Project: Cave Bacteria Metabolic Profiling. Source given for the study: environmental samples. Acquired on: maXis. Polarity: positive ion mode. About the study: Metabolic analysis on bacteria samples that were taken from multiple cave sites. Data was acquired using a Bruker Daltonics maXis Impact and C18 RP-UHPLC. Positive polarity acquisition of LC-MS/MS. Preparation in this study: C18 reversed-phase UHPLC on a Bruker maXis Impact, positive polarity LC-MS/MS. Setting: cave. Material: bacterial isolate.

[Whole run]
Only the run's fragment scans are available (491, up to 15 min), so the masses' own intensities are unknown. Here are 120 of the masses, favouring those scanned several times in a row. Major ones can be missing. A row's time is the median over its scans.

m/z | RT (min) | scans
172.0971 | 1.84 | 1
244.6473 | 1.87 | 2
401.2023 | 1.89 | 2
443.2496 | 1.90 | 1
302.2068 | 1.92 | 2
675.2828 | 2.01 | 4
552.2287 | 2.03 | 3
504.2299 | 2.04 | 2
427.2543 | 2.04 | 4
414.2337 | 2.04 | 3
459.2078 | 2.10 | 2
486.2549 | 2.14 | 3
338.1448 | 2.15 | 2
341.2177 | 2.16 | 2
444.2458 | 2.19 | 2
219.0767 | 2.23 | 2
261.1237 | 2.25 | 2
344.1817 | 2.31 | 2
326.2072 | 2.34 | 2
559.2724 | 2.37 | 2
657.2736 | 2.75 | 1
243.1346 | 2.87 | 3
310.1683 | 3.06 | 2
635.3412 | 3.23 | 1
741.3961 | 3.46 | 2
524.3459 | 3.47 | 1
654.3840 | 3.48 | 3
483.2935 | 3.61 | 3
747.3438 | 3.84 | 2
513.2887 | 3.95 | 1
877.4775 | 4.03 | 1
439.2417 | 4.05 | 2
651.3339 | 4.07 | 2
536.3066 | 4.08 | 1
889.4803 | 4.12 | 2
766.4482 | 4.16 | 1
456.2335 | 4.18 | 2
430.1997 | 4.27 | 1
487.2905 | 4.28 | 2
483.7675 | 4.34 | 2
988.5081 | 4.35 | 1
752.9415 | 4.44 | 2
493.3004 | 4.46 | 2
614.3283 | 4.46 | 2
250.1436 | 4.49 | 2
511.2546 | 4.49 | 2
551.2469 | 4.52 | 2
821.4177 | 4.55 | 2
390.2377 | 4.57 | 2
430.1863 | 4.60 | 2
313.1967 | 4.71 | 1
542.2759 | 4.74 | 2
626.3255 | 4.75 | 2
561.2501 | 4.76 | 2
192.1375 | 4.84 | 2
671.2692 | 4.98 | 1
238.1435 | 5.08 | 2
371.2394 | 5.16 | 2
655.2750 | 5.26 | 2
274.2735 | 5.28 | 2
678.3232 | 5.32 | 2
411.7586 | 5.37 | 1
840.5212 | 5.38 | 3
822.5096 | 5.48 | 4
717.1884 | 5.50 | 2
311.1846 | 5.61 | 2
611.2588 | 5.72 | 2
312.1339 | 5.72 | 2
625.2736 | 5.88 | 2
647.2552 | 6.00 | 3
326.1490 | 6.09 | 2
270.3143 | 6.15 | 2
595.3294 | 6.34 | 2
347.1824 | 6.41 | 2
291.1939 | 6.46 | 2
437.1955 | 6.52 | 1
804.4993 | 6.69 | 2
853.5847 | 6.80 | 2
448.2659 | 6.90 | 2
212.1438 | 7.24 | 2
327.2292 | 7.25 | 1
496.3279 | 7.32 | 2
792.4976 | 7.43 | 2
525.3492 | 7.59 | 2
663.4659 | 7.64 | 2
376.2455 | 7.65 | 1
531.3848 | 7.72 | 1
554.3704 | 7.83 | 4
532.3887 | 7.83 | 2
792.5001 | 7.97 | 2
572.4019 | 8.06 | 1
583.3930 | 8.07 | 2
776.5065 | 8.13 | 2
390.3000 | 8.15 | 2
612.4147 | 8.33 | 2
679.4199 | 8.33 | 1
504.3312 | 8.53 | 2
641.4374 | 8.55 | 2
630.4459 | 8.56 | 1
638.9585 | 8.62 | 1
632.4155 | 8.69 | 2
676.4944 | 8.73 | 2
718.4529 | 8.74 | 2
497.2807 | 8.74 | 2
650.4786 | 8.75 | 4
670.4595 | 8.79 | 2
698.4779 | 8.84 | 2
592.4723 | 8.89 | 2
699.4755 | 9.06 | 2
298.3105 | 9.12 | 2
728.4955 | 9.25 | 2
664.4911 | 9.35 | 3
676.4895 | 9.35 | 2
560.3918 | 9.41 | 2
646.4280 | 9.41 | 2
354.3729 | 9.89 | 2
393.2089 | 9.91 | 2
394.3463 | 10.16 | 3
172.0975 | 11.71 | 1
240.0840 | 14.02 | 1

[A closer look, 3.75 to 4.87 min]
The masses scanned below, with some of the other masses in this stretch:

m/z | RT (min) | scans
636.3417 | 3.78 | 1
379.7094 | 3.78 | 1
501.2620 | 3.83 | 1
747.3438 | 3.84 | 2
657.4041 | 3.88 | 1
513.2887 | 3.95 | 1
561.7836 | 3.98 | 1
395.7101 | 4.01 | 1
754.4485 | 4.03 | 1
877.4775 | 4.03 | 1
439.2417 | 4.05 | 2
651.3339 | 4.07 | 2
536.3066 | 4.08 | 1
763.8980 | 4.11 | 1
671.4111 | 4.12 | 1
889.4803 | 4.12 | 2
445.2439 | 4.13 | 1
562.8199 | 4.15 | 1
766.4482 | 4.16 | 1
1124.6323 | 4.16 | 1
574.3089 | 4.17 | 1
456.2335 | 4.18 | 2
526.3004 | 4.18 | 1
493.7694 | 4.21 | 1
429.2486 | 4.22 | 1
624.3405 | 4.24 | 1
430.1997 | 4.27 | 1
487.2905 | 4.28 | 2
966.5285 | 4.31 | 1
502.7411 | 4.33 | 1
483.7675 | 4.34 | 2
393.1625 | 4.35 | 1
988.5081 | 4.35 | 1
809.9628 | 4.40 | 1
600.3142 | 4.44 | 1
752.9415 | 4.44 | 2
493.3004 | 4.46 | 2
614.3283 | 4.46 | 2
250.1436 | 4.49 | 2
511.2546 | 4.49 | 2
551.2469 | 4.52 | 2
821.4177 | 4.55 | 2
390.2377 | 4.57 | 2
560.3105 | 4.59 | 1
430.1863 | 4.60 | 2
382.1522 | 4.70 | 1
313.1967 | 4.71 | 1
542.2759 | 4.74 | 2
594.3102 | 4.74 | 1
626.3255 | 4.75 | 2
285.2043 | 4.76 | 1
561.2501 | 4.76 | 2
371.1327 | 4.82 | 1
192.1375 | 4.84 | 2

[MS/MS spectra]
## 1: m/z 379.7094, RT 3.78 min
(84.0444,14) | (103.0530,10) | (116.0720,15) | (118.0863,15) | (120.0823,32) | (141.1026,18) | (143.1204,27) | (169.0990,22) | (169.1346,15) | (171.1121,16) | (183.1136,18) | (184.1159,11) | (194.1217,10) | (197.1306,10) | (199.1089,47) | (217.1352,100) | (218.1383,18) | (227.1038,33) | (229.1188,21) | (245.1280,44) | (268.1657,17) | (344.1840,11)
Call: Low-mass fragments fit 118.0863 C5H12NO2+, 116.0720 C5H10NO2+.

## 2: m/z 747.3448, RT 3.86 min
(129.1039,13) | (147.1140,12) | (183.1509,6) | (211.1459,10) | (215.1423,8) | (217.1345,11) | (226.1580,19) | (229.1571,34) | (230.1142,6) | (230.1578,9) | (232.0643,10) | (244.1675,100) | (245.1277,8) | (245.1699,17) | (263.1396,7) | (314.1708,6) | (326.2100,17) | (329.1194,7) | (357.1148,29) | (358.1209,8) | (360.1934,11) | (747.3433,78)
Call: Low-mass fragments fit 129.1039 C6H13N2O+.

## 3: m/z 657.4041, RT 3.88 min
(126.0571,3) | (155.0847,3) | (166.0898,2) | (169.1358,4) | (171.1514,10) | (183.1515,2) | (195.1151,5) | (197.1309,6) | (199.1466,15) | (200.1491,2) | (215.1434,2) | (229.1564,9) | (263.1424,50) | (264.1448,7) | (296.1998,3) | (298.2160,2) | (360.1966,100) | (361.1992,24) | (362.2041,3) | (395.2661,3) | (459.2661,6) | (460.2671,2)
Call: Likely CC(C)C(N)C(=O)NC(C(=O)NC(C(=O)N1CCCC1C(=O)N1CCCC1C(=O)NC(Cc1ccccc1)C(=O)O)C(C)C)C(C)C or a close isomer (C34H52N6O7, [M+H]+). (p = 0.72). Likely class: Polypeptides.
Annotated peaks:
  263.1424: C19H19O+
  360.1966: C24H26NO2+

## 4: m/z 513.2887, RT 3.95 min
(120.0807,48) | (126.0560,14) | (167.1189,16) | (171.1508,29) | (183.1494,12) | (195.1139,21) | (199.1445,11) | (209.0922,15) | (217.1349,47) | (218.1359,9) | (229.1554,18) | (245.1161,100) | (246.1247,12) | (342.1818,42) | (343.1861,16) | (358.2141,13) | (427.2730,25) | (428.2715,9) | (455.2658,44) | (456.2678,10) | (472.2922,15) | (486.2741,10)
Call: Precursor loses HCN to 486.2741.

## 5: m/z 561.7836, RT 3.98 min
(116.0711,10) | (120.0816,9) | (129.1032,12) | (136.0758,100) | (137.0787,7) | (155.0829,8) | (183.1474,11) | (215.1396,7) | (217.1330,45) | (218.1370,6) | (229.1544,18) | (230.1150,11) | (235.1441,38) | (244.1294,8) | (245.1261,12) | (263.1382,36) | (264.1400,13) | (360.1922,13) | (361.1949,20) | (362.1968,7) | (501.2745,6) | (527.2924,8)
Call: Low-mass fragments fit 116.0711 C5H10NO2+.

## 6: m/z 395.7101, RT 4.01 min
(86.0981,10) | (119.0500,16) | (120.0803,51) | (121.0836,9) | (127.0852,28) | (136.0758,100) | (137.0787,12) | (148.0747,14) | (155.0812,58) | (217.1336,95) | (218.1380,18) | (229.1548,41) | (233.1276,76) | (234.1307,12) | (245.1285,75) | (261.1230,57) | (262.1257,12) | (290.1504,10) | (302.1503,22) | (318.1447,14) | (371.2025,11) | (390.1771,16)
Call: Low-mass fragments fit 86.0981 C5H12N+.

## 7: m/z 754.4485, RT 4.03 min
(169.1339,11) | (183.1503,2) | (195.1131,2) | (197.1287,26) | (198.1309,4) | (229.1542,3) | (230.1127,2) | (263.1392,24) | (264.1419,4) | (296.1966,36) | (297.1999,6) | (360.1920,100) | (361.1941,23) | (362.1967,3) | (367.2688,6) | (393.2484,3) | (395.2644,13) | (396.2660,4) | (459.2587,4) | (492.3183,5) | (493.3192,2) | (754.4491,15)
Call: Ion C39H60N7O8+, likely [M+H]+ of C39H59N7O8; structure open. (p = 0.88).
Structure candidates for C39H59N7O8 [M+H]+, most likely first:
  CC(C)C(N)C(=O)N1CCCC1C(=O)NC(C(=O)NC(C(=O)N1CCCC1C(=O)N1CCCC1C(=O)NC(Cc1ccccc1)C(=O)O)C(C)C)C(C)C (in silico), p=12%
  other, p=88%
Annotated peaks:
  169.1339: C9H17N2O+
  197.1287: C10H17N2O2+
  263.1392: C14H19N2O3+
  296.1966: C15H26N3O3+
  754.4491: precursor

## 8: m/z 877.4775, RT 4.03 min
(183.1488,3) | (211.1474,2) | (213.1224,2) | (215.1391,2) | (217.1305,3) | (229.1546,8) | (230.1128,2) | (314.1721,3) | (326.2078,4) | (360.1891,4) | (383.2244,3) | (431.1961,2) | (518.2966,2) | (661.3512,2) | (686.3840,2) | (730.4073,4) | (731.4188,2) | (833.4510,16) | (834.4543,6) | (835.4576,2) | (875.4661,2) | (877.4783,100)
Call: Tentative composition C43H66N8NaO10+. This ion alone may not settle the call. (p = 0.70)

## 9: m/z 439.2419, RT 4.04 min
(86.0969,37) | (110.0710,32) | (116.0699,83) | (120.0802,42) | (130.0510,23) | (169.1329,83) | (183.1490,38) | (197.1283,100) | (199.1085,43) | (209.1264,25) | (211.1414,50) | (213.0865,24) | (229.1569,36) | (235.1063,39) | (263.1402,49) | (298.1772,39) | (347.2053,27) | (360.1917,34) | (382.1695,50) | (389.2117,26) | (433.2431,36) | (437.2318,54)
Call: Low-mass fragments fit 116.0699 C5H10NO2+, 86.0969 C5H12N+. Often a marker: 86.0969 (leucine or isoleucine immonium); isomers are possible.

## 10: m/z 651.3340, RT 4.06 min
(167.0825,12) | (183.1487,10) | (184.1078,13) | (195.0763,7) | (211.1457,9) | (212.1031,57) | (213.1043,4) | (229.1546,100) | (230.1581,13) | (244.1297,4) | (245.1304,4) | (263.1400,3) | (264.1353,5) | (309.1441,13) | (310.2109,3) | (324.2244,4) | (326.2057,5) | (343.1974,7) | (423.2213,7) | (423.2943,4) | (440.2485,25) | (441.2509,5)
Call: Tentative composition C30H47N6O10+. This scan alone may not settle the call. (p = 0.66).
Annotated peaks:
  167.0825: C8H11N2O2+
  183.1487: C10H19N2O+
  184.1078: C8H14N3O2+
  195.0763: C9H11N2O3+
  211.1457: C11H19N2O2+
  212.1031: C9H14N3O3+
  229.1546: C11H21N2O3+
  264.1353: C13H18N3O3+
  324.2244: C12H30N5O5+

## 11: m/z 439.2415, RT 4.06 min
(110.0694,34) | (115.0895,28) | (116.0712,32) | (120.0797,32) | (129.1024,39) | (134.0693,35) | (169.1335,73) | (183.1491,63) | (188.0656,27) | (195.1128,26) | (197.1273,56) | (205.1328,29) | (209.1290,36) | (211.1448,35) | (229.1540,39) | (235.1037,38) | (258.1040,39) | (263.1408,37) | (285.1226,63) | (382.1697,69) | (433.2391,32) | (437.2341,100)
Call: Low-mass fragments fit 116.0712 C5H10NO2+.

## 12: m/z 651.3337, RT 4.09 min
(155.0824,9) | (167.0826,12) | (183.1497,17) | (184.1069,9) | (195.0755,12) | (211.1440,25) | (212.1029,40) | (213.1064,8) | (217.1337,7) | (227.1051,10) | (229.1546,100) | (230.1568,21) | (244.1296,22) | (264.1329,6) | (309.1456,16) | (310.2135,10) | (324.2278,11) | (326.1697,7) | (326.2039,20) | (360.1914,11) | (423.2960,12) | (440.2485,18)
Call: Ion C30H47N6O10+, likely [M+H]+ of C30H46N6O10; structure open. This scan alone may not settle the call. (p = 0.76).
Annotated peaks:
  155.0824: C7H11N2O2+
  167.0826: C8H11N2O2+
  183.1497: C10H19N2O+
  195.0755: C9H11N2O3+
  211.1440: C11H19N2O2+
  212.1029: C9H14N3O3+
  217.1337: C13H17N2O+
  229.1546: C11H21N2O3+
  244.1296: C10H18N3O4+

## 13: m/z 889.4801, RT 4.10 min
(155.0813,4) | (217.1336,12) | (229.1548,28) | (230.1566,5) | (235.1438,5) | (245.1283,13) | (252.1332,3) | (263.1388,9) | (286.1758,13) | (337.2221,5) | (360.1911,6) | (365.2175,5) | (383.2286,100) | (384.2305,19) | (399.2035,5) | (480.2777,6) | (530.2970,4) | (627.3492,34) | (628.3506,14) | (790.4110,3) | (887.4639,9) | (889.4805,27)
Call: [M+H]+ of C46H64N8O10; a weak lead is CCC(C)C(NC(=O)C1CCCN1C(=O)CNC(=O)C1CCCN1C(=O)C(Cc1ccccc1)NC(=O)C1CCCN1C(=O)C(Cc1ccc(O)cc1)NC(=O)C(N)C(C)C)C(=O)O or something close to it. (p = 0.51). Likely class: Carboxylic acids and derivatives.
Structure candidates for C46H64N8O10 [M+H]+, most likely first:
  CCC(C)C(NC(=O)C1CCCN1C(=O)CNC(=O)C1CCCN1C(=O)C(Cc1ccccc1)NC(=O)C1CCCN1C(=O)C(Cc1ccc(O)cc1)NC(=O)C(N)C(C)C)C(=O)O, p=38%
  other, p=62%
Annotated peaks:
  217.1336: C13H17N2O+
  889.4805: precursor

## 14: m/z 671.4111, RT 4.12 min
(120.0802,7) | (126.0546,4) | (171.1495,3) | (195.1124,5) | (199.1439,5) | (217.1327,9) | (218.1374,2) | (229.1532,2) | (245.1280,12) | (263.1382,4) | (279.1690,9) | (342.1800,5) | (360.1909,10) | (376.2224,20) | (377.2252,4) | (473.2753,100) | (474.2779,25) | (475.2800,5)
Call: [M+H]+ of C35H54N6O7; a weak lead is CC(C)CC(NC(=O)C(Cc1ccccc1)NC(=O)C1CCCN1C(=O)C1CCCN1C(=O)C(NC(=O)C(N)C(C)C)C(C)C)C(=O)O or something close to it. (p = 0.58). Likely class: Polypeptides.
Annotated peaks:
  120.0802: C8H10N+
  195.1124: C10H15N2O2+
  199.1439: C10H19N2O2+
  217.1327: C13H17N2O+
  245.1280: C14H17N2O2+

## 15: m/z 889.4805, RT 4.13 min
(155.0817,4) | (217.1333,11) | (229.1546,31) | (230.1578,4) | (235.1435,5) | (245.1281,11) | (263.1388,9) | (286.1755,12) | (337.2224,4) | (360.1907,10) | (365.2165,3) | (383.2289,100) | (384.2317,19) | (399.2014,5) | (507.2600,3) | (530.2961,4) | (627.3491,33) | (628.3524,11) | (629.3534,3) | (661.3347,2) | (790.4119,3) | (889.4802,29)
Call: [M+H]+ of C46H64N8O10; a weak lead is CCC(C)C(NC(=O)C1CCCN1C(=O)CNC(=O)C1CCCN1C(=O)C(Cc1ccccc1)NC(=O)C1CCCN1C(=O)C(Cc1ccc(O)cc1)NC(=O)C(N)C(C)C)C(=O)O or something close to it. (p = 0.51). Likely class: Carboxylic acids and derivatives.
Structure candidates for C46H64N8O10 [M+H]+, most likely first:
  CCC(C)C(NC(=O)C1CCCN1C(=O)CNC(=O)C1CCCN1C(=O)C(Cc1ccccc1)NC(=O)C1CCCN1C(=O)C(Cc1ccc(O)cc1)NC(=O)C(N)C(C)C)C(=O)O, p=38%
  other, p=62%
Annotated peaks:
  155.0817: C7H11N2O2+
  217.1333: C13H17N2O+
  889.4802: precursor

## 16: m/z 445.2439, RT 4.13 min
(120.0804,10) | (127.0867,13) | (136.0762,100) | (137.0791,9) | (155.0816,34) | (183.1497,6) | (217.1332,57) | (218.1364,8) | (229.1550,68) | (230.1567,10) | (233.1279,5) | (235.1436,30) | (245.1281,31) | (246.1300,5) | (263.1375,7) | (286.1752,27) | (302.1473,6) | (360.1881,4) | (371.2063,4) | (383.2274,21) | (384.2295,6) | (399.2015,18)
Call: Candidate ion formulas, none certain: C23H33N4O5+ 0.10. Precursor loses C2H6O to 399.2015.

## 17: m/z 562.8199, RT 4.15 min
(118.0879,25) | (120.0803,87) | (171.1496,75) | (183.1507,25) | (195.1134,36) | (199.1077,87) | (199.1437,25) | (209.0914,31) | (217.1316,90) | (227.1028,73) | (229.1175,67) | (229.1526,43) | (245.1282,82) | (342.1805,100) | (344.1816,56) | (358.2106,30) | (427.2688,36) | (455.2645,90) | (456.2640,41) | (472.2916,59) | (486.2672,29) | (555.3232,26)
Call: Low-mass fragments fit 118.0879 C5H12NO2+.

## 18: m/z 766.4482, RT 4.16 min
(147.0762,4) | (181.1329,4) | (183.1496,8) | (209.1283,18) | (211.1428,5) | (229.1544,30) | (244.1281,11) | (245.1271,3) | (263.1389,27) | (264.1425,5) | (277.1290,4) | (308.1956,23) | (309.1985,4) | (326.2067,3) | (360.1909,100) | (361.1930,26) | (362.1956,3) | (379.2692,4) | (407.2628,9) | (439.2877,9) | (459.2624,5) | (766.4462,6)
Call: Ion C40H60N7O8+, likely [M+H]+ of C40H59N7O8; structure open. (p = 0.71).
Annotated peaks:
  181.1329: C10H17N2O+
  183.1496: C10H19N2O+
  209.1283: C11H17N2O2+
  229.1544: C11H21N2O3+
  263.1389: C14H19N2O3+
  766.4462: precursor

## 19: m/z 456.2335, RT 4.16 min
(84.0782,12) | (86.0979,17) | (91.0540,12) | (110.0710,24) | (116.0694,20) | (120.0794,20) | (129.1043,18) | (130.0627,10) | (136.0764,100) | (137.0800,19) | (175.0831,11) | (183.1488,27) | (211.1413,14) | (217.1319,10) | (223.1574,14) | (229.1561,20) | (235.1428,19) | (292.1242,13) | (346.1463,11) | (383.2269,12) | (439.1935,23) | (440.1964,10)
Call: Low-mass fragments fit 116.0694 C5H10NO2+, 86.0979 C5H12N+. Often a marker: 86.0979 (leucine or isoleucine immonium); isomers are possible.

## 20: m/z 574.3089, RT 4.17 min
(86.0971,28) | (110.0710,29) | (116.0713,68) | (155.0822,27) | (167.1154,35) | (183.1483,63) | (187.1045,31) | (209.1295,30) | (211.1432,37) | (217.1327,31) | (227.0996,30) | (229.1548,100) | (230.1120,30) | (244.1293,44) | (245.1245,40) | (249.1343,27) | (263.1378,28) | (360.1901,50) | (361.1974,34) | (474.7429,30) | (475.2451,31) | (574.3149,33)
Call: Low-mass fragments fit 116.0713 C5H10NO2+, 86.0971 C5H12N+. Often a marker: 86.0971 (leucine or isoleucine immonium); isomers are possible.

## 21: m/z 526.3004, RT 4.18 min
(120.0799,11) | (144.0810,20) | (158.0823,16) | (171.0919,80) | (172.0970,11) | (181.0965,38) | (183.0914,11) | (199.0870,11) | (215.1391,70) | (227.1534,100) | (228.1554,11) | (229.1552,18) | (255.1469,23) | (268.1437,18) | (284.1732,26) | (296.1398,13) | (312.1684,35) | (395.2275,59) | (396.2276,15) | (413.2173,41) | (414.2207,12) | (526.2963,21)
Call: No confident match or formula.

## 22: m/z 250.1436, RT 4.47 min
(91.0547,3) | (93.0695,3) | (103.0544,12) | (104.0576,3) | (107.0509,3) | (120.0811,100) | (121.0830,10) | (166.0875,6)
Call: The ion is C14H20NO3+. (p = 1.00). Likely class: Carboxylic acids and derivatives.
Annotated peaks:
  103.0544: C8H7+
  120.0811: C8H10N+
  166.0875: C9H12NO2+ loss of C5H8O

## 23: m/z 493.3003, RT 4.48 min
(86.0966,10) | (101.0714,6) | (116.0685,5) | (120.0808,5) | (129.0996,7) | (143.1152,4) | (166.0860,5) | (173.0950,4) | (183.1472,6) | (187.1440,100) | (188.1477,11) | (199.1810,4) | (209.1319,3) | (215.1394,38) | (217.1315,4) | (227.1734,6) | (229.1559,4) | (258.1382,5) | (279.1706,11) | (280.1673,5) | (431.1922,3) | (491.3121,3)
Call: Ion C25H41N4O6+, likely [M+H]+ of C25H40N4O6; structure open. (p = 0.94).
Structure candidates for C25H40N4O6 [M+H]+, most likely first:
  CC(C)CC(NC(=O)C(CC(C)C)NC(=O)C(N)C(C)O)C(=O)NC(Cc1ccccc1)C(=O)O (in silico), p=6%
  CCC(C)C(NC(=O)C(N)C(C)O)C(=O)NC(CC(C)C)C(=O)NC(Cc1ccccc1)C(=O)O (in silico), p=4%
  other, p=90%
Annotated peaks:
  86.0966: C5H12N+
  101.0714: C4H9N2O+
  120.0808: C8H10N+
  166.0860: C9H12NO2+
  183.1472: C10H19N2O+
  187.1440: C9H19N2O2+
  215.1394: C10H19N2O3+
  227.1734: C12H23N2O2+
  229.1559: C11H21N2O3+
  279.1706: C15H23N2O3+
  280.1673: C14H22N3O3+

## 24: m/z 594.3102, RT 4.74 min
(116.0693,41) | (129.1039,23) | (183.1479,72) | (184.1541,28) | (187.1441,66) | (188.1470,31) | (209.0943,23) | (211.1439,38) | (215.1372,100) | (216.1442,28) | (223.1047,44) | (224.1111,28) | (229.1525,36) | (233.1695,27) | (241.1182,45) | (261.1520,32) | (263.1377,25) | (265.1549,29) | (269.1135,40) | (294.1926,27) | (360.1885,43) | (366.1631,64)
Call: Low-mass fragments fit 129.1039 C6H13N2O+, 116.0693 C5H10NO2+.

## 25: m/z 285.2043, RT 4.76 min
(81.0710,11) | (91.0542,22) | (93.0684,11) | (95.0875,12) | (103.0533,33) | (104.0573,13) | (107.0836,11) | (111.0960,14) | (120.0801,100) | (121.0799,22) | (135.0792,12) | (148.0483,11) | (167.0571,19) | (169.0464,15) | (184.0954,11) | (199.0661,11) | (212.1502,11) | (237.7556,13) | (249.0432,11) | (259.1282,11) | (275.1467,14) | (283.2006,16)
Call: Low-mass fragments fit 81.0710 C6H9+.

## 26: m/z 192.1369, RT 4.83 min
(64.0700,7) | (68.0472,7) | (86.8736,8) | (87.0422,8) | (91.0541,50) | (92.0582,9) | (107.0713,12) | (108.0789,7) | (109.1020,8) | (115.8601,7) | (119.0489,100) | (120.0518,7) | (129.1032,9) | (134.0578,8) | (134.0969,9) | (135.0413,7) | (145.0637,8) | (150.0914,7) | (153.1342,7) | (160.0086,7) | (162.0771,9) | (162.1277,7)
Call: Ion C12H18NO+, likely [M+H]+ of C12H17NO; structure open. (p = 0.79).
Structure candidates for C12H17NO [M+H]+, most likely first:
  DEET, CCN(CC)C(=O)c1cccc(C)c1, p=26%
  other, p=74%
Annotated peaks:
  91.0541: C7H7+
  109.1020: C8H13+ loss of C4H5NO
  119.0489: C8H7O+ loss of C4H11N
  134.0969: C9H12N+ loss of C3H6O
  150.0914: C9H12NO+ loss of C3H6
  162.1277: C11H16N+ loss of CH2O

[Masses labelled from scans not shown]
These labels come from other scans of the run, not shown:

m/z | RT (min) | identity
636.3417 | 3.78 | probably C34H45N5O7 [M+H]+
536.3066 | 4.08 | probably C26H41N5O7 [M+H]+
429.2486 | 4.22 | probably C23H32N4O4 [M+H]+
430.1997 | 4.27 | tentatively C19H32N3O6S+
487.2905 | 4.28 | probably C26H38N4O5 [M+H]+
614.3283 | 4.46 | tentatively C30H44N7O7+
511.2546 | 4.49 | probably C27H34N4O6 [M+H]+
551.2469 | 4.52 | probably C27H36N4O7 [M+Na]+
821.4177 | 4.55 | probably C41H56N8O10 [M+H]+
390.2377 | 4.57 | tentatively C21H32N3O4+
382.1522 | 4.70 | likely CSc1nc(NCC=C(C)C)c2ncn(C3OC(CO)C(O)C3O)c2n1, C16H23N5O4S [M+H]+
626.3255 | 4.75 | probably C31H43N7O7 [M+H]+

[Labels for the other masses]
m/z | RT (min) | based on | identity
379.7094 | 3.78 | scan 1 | unlabelled
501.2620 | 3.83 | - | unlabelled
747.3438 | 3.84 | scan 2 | unlabelled
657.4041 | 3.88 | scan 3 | likely CC(C)C(N)C(=O)NC(C(=O)NC(C(=O)N1CCCC1C(=O)N1CCCC1C(=O)NC(Cc1ccccc1)C(=O)O)C(C)C)C(C)C or an isomer, C34H52N6O7 [M+H]+
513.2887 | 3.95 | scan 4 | unlabelled
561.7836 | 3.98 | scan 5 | unlabelled
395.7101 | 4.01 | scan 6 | unlabelled
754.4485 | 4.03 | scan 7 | probably C39H59N7O8 [M+H]+
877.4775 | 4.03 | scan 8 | tentatively C43H66N8NaO10+
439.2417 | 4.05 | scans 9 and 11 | unlabelled
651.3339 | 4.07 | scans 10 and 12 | probably C30H46N6O10 [M+H]+
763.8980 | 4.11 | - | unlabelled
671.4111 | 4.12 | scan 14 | tentatively CC(C)CC(NC(=O)C(Cc1ccccc1)NC(=O)C1CCCN1C(=O)C1CCCN1C(=O)C(NC(=O)C(N)C(C)C)C(C)C)C(=O)O or an isomer, C35H54N6O7 [M+H]+
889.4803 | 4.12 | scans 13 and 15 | tentatively CCC(C)C(NC(=O)C1CCCN1C(=O)CNC(=O)C1CCCN1C(=O)C(Cc1ccccc1)NC(=O)C1CCCN1C(=O)C(Cc1ccc(O)cc1)NC(=O)C(N)C(C)C)C(=O)O or an isomer, C46H64N8O10 [M+H]+
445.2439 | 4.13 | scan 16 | unlabelled
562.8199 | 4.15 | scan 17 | unlabelled
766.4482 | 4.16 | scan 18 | probably C40H59N7O8 [M+H]+
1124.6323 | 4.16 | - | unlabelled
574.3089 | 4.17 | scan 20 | unlabelled
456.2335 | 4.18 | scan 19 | unlabelled
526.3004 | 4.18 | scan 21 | unlabelled
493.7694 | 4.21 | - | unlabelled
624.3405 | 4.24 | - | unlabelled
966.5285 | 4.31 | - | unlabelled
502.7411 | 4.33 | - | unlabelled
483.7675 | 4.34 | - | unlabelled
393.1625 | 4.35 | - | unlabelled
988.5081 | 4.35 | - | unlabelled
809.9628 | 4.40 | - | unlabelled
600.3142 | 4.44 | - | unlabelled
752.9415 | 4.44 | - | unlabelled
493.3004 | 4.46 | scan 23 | probably C25H40N4O6 [M+H]+
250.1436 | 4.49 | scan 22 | C14H20NO3+
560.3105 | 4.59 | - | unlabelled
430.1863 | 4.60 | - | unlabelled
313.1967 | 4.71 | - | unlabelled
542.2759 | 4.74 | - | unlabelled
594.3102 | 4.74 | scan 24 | unlabelled
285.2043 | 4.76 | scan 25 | unlabelled
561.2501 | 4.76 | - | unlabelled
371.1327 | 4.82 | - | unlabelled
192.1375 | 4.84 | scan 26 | probably C12H17NO [M+H]+